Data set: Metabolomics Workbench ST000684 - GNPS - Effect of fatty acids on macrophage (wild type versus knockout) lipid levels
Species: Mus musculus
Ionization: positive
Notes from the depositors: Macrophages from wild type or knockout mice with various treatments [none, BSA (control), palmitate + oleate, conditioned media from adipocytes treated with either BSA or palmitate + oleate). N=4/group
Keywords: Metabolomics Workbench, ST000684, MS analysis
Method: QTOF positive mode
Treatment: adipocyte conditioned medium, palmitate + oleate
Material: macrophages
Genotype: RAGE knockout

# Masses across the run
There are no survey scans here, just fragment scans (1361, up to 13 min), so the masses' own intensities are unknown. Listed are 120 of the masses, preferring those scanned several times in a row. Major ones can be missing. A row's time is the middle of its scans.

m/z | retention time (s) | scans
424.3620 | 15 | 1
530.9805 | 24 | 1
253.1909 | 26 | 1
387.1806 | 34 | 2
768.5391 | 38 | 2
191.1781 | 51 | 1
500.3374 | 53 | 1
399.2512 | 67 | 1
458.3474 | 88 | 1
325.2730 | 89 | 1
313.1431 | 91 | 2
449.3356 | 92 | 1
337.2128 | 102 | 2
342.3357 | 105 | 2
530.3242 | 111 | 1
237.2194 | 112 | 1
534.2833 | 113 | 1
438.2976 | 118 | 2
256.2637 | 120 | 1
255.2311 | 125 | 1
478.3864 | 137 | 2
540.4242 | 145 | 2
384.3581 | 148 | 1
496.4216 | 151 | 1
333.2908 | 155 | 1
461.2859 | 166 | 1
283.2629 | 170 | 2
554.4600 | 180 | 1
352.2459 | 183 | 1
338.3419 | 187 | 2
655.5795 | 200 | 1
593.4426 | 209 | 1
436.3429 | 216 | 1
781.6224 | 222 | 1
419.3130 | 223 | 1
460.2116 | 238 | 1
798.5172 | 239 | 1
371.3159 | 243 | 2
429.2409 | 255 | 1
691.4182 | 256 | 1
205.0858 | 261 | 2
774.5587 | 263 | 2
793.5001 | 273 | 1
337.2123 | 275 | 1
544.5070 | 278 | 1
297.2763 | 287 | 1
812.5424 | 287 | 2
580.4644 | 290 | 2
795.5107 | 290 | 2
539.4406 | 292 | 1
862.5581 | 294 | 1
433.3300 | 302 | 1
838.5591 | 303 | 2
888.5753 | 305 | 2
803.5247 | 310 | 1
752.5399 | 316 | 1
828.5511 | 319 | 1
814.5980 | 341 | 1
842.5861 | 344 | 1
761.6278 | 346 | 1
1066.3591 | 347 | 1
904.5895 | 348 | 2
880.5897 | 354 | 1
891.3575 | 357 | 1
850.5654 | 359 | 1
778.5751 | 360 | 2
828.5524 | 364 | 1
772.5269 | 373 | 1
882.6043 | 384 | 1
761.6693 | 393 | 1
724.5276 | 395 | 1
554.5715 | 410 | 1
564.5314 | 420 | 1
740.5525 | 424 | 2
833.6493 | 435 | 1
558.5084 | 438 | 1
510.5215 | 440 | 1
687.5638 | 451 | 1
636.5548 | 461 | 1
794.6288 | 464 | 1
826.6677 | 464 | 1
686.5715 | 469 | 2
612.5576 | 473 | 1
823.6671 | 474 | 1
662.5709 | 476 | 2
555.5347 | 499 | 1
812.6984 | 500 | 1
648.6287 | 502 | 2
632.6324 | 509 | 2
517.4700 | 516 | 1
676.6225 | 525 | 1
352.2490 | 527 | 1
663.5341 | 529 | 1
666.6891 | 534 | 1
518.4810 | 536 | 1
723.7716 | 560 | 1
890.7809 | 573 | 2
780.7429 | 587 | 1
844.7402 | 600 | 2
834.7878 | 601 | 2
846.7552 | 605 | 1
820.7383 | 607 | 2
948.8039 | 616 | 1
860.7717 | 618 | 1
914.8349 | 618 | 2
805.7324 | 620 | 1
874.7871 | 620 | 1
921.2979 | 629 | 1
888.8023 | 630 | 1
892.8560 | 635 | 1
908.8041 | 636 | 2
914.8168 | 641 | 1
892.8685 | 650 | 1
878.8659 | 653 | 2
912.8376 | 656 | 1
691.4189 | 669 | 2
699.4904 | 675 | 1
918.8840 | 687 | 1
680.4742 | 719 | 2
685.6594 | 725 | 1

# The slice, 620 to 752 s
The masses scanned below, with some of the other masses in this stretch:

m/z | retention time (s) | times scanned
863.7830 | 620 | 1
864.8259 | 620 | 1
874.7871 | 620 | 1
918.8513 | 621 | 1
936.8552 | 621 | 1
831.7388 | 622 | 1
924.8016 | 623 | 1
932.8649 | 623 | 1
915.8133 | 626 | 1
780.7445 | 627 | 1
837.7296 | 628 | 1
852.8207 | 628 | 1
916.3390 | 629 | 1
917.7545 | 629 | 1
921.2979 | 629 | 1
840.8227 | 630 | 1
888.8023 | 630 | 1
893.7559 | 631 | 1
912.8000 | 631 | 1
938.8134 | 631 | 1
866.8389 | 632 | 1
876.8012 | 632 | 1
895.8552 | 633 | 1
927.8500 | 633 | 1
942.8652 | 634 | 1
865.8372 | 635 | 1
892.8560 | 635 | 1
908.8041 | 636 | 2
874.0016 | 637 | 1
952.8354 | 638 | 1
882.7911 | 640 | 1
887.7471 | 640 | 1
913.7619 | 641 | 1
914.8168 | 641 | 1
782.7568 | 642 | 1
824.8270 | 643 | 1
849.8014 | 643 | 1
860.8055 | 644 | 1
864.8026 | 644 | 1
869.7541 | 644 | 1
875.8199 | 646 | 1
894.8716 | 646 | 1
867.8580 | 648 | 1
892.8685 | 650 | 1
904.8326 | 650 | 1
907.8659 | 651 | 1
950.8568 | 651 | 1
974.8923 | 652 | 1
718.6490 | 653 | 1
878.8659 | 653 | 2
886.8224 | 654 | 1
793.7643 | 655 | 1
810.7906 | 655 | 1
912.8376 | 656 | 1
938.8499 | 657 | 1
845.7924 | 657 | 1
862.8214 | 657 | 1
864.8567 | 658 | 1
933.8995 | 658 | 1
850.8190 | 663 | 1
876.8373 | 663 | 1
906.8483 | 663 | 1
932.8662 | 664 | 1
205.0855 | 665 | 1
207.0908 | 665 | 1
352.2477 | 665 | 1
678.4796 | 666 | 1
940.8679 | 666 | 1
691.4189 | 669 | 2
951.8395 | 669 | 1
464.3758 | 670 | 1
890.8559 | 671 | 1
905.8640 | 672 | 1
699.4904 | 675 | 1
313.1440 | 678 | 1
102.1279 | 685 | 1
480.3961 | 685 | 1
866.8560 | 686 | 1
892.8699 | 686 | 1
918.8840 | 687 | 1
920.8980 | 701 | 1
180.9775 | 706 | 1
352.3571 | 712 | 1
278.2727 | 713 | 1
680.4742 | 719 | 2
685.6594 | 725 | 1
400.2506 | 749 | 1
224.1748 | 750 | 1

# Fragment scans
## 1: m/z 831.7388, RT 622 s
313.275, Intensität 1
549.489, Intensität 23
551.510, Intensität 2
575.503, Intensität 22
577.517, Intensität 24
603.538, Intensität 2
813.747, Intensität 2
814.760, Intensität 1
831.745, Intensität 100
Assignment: Likely formula C53H98O6 ([M+H]+, ion C53H99O6+). Class: Glycerolipids.
Annotated peaks: 831.745: C53H99O6+ precursor; 603.538: C39H71O4+; 577.517: C37H69O4+; 575.503: C37H67O4+; 549.489: C35H65O4+; 313.275: C19H37O3+

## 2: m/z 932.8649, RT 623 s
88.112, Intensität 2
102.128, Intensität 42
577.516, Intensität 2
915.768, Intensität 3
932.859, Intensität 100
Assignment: Ion formula probably C59H114NO6+. This scan alone may not settle the call.
Annotated peaks: 932.859: C59H114NO6+ precursor; 577.516: C37H69O4+

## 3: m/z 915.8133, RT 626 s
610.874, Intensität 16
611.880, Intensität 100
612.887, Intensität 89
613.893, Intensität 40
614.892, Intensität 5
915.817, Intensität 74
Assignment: Ion formula probably C57H107N2O6+. This ion alone may not settle the call. Some main peaks are unassigned, so the spectrum may be mixed.

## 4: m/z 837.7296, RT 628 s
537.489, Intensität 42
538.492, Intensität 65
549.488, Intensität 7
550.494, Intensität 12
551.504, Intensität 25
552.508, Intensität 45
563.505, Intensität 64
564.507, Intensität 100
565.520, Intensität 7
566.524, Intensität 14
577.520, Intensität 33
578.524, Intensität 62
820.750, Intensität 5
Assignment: Ion formula probably C53H98NaO5+.
Annotated peaks: 577.520: C37H69O4+; 563.505: C36H67O4+; 551.504: C35H67O4+; 537.489: C34H65O4+

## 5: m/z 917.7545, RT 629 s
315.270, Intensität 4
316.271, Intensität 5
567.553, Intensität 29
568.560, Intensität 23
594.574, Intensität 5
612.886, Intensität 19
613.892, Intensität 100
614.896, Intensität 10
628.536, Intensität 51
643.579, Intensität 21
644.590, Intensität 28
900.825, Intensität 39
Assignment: Ion formula probably C58H102NaO6+. This ion alone may not settle the call.

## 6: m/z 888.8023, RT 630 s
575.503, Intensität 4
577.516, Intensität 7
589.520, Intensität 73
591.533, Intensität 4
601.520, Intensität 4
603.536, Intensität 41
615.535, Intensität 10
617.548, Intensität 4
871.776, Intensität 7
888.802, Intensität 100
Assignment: Lipid: TG 53:3 (C56H102O6, [M+NH4]+).
Annotated peaks: 888.802: C56H106NO6+ precursor; 871.776: C56H103O6+ (NH3 lost); 617.548: C40H73O4+; 615.535: C40H71O4+; 603.536: C39H71O4+; 601.520: C39H69O4+; 591.533: C38H71O4+; 589.520: C38H69O4+; 577.516: C37H69O4+; 575.503: C37H67O4+

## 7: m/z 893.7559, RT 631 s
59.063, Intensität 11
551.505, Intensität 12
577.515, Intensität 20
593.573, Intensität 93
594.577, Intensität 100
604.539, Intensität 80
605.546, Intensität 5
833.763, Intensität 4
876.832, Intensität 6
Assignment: Elutes with scan 6, and the two masses fit one molecule, C56H102O6, as [M+NH4]+ there and [M+Na]+ here. That would make the ion C56H102NaO6+.

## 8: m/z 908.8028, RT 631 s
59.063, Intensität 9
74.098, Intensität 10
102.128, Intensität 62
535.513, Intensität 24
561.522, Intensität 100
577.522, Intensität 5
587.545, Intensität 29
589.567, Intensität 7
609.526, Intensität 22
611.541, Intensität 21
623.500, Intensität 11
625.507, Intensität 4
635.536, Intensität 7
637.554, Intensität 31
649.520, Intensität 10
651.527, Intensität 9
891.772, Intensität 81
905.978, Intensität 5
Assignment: Ion formula probably C59H106NO5+.
Annotated peaks: 637.554: C43H73O3+; 635.536: C43H71O3+; 623.500: C41H67O4+; 611.541: C41H71O3+; 609.526: C41H69O3+; 561.522: C37H69O3+; 535.513: C38H65N+•

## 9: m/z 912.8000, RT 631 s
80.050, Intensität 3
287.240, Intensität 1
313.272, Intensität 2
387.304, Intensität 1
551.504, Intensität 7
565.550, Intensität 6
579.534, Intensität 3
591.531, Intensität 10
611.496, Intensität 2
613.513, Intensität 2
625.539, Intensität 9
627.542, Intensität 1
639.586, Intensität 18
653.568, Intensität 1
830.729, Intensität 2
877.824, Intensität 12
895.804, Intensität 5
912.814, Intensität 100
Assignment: Ion formula probably C58H106NO6+.

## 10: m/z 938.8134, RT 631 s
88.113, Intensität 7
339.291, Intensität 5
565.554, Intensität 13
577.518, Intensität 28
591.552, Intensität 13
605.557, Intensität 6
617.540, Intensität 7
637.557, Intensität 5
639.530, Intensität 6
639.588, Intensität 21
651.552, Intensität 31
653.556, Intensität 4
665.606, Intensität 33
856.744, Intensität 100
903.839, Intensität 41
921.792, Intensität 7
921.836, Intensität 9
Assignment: Ion formula probably C60H108NO6+.

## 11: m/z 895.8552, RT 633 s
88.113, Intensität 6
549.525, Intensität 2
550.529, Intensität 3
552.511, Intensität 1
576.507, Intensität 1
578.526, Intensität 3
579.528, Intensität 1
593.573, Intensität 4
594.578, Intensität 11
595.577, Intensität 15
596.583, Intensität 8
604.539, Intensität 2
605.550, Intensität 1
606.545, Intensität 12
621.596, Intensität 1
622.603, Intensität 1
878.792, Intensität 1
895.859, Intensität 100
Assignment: Ion formula probably C56H112NO6+. What was isolated is the M+1 isotope of that ion.

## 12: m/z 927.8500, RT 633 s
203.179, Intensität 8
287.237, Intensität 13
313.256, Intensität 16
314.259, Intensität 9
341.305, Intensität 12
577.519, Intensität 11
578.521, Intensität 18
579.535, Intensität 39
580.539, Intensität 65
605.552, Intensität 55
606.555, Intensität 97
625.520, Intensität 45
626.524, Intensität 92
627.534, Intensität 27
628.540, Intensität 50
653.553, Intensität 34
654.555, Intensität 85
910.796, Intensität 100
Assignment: Ion formula probably C59H111N2O5+. This ion alone may not settle the call.
Annotated peaks: 654.555: C43H74O4+•; 628.540: C41H72O4+•; 627.534: C41H71O4+; 626.524: C41H70O4+•; 605.552: C39H73O4+; 579.535: C37H71O4+; 577.519: C37H69O4+; 341.305: C21H41O3+; 287.237: C20H31O+; 203.179: C15H23+

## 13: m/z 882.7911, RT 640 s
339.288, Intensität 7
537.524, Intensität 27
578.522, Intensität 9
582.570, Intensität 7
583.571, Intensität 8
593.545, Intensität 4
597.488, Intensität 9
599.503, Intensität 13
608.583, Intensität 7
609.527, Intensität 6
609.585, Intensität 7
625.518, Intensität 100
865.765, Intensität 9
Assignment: Ion formula probably C57H104NO5+.
Annotated peaks: 865.765: C57H101O5+ (NH3 lost); 625.518: C41H69O4+; 609.527: C41H69O3+; 599.503: C39H67O4+; 597.488: C39H65O4+; 537.524: C35H69O3+; 339.288: C21H39O3+

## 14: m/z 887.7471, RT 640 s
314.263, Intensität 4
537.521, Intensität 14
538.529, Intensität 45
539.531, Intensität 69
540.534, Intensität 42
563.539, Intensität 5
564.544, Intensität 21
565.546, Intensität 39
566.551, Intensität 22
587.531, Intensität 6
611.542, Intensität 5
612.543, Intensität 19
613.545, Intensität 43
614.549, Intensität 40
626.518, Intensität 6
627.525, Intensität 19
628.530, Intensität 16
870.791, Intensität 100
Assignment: The ion is C57H100NaO5+. This ion alone may not settle the call.

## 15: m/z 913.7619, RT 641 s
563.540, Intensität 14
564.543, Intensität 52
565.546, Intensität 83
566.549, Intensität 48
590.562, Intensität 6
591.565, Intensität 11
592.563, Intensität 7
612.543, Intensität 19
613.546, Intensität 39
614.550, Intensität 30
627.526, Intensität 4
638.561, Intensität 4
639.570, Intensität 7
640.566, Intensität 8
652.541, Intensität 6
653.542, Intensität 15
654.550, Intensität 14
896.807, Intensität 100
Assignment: The ion is C59H102NaO5+. This ion alone may not settle the call.

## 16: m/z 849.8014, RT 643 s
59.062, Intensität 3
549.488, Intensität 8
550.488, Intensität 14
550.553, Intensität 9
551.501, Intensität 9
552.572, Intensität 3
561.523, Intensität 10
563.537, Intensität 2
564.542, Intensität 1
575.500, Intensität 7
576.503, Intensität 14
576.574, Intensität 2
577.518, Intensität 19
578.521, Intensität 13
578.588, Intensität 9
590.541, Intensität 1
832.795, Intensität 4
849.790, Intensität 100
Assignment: The ion is C53H105N2O5+. This ion alone may not settle the call.
Annotated peaks: 578.588: C38H76NO2+; 577.518: C37H69O4+; 576.574: C38H74NO2+; 563.537: C37H71O3+; 552.572: C36H74NO2+; 551.501: C35H67O4+; 550.553: C36H72NO2+; 549.488: C35H65O4+

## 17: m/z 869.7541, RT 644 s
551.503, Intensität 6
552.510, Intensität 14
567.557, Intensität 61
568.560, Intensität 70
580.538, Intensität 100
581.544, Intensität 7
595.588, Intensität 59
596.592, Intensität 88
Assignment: The ion is C54H102NaO6+. This ion alone may not settle the call.

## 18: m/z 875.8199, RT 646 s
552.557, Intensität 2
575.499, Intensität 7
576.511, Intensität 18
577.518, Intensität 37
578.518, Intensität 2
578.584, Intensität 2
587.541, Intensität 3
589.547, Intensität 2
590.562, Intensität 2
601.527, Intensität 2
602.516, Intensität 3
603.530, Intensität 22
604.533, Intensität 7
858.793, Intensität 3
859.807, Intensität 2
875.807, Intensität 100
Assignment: Ion formula probably C55H107N2O5+. This ion alone may not settle the call.
Annotated peaks: 875.807: C55H107N2O5+ precursor; 858.793: C55H104NO5+ (NH3 lost); 587.541: C39H71O3+; 578.584: C38H76NO2+; 577.518: C37H69O4+; 576.511: C37H68O4+•

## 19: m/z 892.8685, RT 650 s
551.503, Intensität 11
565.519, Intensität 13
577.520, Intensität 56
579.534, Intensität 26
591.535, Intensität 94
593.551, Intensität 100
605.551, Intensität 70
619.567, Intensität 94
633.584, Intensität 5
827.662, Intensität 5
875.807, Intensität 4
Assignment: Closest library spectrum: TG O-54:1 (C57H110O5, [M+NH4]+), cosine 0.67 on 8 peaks; too weak to name it.

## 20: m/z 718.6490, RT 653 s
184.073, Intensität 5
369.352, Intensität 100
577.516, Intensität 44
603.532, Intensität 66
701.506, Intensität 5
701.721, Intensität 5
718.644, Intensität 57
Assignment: Level 3: CE 22:4 | C49H80O2 | [M+NH4]+. Double-bond position and branching are not determined.
Annotated peaks: 718.644: C49H84NO2+ precursor; 369.352: C27H45+

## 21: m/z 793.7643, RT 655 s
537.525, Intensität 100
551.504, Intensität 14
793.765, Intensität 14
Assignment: The ion is C51H101O5+. Class: Glycerolipids.
Annotated peaks: 793.765: C51H101O5+ precursor; 551.504: C35H67O4+; 537.525: C35H69O3+

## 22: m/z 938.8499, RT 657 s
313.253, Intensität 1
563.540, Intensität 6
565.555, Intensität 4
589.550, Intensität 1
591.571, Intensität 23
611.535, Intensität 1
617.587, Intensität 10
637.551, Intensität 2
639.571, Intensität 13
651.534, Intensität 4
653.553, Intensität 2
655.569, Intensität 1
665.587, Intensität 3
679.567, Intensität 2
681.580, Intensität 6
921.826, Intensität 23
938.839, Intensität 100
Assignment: Likely formula C61H108O5 ([M+NH4]+, ion C61H112NO5+). Class: Glycerolipids. This scan alone may not settle the call.
Annotated peaks: 921.826: C61H109O5+ (NH3 lost); 681.580: C45H77O4+; 665.587: C45H77O3+; 655.569: C43H75O4+; 653.553: C43H73O4+; 639.571: C43H75O3+; 637.551: C43H73O3+; 617.587: C41H77O3+; 591.571: C39H75O3+; 565.555: C37H73O3+; 563.540: C37H71O3+; 313.253: C22H33O+

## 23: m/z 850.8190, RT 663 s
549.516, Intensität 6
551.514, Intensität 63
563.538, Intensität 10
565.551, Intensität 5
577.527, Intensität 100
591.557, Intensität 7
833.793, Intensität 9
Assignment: The ion is C54H108NO5+. This scan alone may not settle the call. Some main peaks are unassigned, so the spectrum may be mixed.

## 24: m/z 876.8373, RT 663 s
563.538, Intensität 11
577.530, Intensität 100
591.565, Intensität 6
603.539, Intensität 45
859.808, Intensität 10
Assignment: Ion formula probably C56H110NO5+. This scan alone may not settle the call. Some main peaks are unassigned, so the spectrum may be mixed.

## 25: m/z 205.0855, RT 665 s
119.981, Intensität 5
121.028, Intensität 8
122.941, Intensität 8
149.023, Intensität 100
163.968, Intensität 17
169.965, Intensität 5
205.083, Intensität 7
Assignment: Likely Monobutyl phthalate, CCCCOC(=O)c1ccccc1C(=O)O or a close isomer (C12H14O4, [M+H-H2O]+). Class: Benzene and substituted derivatives.
Annotated peaks: 205.083: C12H13O3+ precursor; 149.023: C8H5O3+ (C4H8 lost); 121.028: C7H5O2+ (C5H8O lost)
Ranked candidates for C12H14O4 [M+H-H2O]+: Monobutyl phthalate, CCCCOC(=O)c1ccccc1C(=O)O (0.40); something else (0.60)

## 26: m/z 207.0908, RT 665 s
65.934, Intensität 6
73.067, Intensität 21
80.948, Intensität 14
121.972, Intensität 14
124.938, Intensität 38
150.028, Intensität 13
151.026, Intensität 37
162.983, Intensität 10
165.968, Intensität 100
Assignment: Probably not a sample metabolite as such: calcium adduct ion, CaC8H18NONa+.

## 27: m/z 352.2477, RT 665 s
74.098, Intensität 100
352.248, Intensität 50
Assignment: The ion is C20H34NO4+. This scan alone may not settle the call.

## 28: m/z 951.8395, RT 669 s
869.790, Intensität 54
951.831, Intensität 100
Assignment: Ion formula probably C60H112NaO6+.
Annotated peaks: 951.831: C60H112NaO6+ precursor; 869.790: C55H106NaO5+ (C5H6O lost)

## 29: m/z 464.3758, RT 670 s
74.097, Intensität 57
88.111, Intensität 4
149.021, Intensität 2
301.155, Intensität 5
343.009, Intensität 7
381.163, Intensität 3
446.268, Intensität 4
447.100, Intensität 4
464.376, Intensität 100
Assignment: Ion formula probably C28H50NO4+. Class: Steroids and steroid derivatives.
Annotated peaks: 464.376: C28H50NO4+ precursor; 88.111: C5H14N+; 74.097: C4H12N+

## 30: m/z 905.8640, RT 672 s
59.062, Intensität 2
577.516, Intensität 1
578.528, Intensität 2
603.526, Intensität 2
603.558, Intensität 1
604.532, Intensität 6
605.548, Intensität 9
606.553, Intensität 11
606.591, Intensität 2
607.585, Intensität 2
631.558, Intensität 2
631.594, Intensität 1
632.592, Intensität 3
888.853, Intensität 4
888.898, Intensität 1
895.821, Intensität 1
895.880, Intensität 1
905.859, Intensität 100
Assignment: The ion is C57H113N2O5+. This ion alone may not settle the call.

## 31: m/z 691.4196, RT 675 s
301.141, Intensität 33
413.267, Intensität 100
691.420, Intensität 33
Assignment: Ion formula probably C40H60NaO8+. This scan alone may not settle the call.
Annotated peaks: 691.420: C40H60NaO8+ precursor; 301.141: C16H22NaO4+

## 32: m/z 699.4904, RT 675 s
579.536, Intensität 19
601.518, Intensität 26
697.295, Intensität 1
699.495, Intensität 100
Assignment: Likely formula C37H73O8P ([M+Na]+, ion C37H73NaO8P+). Class: Glycerophospholipids. This scan alone may not settle the call.
Annotated peaks: 699.495: C37H73NaO8P+ precursor; 601.518: C37H70NaO4+ (H3PO4 lost)

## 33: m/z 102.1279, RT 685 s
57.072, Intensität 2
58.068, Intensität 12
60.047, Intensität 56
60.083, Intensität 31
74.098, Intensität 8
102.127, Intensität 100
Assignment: Ion formula probably C6H16N+.

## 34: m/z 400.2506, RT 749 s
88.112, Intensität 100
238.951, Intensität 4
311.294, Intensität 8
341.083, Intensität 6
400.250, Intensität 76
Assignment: By mass alone: 88.112 C5H14N+. Formula candidates: C21H38NO4S+, score 0.26.

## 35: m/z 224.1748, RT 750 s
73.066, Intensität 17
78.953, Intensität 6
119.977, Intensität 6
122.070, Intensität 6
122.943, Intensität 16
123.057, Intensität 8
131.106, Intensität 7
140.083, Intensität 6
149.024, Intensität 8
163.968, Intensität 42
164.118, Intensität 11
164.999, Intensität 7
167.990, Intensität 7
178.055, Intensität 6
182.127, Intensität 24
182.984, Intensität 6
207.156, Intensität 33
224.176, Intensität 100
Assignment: Losses from the precursor: C3H6 to 182.127. By mass alone: 73.066 C4H9O+.

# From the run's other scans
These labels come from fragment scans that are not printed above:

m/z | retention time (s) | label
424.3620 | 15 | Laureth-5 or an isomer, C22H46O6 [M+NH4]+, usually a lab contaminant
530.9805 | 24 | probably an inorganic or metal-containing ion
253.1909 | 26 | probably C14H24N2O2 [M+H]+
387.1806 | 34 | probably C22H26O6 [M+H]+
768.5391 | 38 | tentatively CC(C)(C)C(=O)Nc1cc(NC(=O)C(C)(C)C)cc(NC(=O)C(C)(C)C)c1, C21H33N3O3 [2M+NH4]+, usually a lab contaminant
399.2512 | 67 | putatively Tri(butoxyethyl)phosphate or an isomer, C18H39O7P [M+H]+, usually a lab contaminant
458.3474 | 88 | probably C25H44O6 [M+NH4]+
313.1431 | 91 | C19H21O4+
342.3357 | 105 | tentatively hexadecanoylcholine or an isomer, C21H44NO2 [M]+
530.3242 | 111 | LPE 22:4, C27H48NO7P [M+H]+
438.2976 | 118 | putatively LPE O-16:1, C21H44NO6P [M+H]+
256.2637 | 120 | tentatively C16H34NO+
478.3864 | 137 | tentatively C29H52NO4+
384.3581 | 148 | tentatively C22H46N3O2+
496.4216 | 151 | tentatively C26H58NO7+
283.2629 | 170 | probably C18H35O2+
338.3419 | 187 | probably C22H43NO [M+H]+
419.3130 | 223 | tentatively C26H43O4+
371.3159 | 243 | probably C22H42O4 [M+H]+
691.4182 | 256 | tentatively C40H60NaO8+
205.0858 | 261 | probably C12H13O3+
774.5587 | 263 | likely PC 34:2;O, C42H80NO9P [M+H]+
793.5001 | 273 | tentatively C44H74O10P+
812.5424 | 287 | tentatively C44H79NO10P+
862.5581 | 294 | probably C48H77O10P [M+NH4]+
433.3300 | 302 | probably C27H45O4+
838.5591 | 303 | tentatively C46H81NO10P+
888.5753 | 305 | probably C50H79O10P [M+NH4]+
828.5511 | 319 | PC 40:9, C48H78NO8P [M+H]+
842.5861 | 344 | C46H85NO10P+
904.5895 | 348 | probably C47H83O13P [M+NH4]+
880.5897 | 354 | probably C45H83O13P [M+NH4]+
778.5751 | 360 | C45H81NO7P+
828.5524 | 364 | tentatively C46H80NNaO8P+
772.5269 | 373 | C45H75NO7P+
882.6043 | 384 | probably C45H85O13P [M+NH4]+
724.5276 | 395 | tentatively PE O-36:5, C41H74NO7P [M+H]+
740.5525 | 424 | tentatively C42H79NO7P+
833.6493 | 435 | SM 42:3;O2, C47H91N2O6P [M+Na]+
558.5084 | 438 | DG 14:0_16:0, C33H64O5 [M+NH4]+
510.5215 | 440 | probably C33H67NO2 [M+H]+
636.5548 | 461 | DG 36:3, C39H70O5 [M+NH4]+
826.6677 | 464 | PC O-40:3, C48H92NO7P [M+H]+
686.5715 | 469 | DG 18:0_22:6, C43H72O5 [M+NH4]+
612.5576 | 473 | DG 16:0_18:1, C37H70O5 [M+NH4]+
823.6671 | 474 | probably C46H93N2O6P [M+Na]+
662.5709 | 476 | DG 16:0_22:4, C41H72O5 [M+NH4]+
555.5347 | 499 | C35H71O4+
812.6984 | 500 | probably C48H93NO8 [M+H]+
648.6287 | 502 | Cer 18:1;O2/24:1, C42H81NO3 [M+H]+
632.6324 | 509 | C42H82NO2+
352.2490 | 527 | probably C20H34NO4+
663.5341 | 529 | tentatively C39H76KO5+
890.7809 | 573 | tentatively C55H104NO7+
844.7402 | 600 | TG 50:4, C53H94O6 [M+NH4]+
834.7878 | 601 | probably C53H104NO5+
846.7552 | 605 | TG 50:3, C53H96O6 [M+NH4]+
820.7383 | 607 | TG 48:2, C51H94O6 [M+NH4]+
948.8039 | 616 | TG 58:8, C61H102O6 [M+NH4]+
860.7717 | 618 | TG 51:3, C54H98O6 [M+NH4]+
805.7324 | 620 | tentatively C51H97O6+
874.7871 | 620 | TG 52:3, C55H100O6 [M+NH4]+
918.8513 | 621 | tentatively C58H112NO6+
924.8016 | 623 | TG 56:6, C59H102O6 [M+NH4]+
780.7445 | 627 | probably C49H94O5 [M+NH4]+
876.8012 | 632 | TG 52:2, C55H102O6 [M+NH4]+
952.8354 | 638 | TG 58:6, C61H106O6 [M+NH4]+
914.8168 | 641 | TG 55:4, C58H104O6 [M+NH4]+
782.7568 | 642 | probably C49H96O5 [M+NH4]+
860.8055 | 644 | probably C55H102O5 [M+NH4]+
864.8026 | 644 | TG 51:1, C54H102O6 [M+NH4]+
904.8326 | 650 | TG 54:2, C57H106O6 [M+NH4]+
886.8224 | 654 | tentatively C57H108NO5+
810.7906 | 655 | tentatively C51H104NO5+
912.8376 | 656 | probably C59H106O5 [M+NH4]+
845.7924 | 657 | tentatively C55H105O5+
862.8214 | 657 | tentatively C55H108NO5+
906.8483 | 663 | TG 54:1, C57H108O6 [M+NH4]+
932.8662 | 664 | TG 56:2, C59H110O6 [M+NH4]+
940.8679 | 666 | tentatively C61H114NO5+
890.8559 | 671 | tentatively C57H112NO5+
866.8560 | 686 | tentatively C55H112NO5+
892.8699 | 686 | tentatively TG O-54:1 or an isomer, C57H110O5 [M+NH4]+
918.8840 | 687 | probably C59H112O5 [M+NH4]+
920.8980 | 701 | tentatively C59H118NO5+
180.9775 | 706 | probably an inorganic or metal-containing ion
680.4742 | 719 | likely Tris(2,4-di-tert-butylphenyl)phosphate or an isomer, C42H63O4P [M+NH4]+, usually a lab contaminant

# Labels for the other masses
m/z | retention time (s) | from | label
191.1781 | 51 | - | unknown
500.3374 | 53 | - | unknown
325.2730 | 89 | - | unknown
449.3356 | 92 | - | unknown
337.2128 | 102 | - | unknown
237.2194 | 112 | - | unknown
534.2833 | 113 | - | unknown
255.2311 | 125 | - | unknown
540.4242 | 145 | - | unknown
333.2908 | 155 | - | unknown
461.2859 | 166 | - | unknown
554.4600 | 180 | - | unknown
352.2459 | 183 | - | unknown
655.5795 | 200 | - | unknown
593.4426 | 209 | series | probably a PEG-type polymer or detergent, one of a series 44.026 Da apart in neutral mass
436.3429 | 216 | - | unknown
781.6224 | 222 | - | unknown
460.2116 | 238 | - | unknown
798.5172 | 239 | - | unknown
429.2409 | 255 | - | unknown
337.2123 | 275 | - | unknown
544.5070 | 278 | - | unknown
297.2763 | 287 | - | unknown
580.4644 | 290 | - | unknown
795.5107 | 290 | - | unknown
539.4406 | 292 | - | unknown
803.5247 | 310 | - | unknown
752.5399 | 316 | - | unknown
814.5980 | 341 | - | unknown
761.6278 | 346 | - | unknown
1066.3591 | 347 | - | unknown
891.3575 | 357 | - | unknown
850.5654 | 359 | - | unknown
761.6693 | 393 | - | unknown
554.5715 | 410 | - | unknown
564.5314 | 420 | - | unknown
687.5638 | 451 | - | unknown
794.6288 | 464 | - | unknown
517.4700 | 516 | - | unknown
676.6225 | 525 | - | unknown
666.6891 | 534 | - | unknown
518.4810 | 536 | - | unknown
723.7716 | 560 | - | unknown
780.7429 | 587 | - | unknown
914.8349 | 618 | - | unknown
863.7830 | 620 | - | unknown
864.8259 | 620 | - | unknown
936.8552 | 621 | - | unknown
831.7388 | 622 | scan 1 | probably C53H98O6 [M+H]+
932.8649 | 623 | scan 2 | tentatively C59H114NO6+
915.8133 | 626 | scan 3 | tentatively C57H107N2O6+ (the spectrum may be mixed)
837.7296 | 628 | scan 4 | tentatively C53H98NaO5+
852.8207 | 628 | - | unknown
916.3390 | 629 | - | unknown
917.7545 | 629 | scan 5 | tentatively C58H102NaO6+
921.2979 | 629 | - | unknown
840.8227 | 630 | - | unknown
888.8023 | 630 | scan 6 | TG 53:3, C56H102O6 [M+NH4]+
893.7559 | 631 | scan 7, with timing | probably [M+Na]+ of the molecule that gives 888.8023 (TG 53:3)
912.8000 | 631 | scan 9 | tentatively C58H106NO6+
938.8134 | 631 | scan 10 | tentatively C60H108NO6+
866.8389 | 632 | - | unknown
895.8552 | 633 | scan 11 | perhaps an isotope peak of C56H112NO6+
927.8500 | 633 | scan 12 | tentatively C59H111N2O5+
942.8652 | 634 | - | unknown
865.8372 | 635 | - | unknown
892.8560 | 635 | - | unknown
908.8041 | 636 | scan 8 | tentatively C59H106NO5+
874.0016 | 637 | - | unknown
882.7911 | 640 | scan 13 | tentatively C57H104NO5+
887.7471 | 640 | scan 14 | probably C57H100NaO5+
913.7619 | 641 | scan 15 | probably C59H102NaO5+
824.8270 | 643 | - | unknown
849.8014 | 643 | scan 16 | probably C53H105N2O5+
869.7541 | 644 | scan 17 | probably C54H102NaO6+
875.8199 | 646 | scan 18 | tentatively C55H107N2O5+
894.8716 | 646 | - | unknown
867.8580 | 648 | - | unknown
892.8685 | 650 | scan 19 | unknown
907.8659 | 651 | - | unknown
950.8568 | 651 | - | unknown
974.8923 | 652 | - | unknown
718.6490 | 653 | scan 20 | CE 22:4, C49H80O2 [M+NH4]+
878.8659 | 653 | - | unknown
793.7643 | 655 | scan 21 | C51H101O5+
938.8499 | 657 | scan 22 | probably C61H108O5 [M+NH4]+
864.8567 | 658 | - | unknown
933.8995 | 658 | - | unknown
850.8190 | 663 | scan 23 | probably C54H108NO5+ (the spectrum may be mixed)
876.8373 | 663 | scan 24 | tentatively C56H110NO5+ (the spectrum may be mixed)
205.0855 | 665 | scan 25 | likely Monobutyl phthalate or an isomer, C12H14O4 [M+H-H2O]+, usually a lab contaminant
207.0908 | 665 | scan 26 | probably a calcium adduct ion
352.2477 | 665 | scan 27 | probably C20H34NO4+
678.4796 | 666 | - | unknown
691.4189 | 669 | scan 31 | tentatively C40H60NaO8+
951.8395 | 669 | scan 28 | tentatively C60H112NaO6+
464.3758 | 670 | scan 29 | tentatively C28H50NO4+
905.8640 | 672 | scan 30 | probably C57H113N2O5+
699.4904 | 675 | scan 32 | probably C37H73O8P [M+Na]+
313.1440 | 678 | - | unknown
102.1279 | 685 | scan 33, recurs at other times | tentatively C6H16N+ (perhaps background, or a peak's tail)
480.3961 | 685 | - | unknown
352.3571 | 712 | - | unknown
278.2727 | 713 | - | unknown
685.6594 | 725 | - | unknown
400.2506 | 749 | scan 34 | unknown
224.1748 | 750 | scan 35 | unknown

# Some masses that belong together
- At 630 s, 2 masses probably come from one molecule, TG 53:3 (C56H102O6): 888.8023 [M+NH4]+ and 893.7559 [M+Na]+.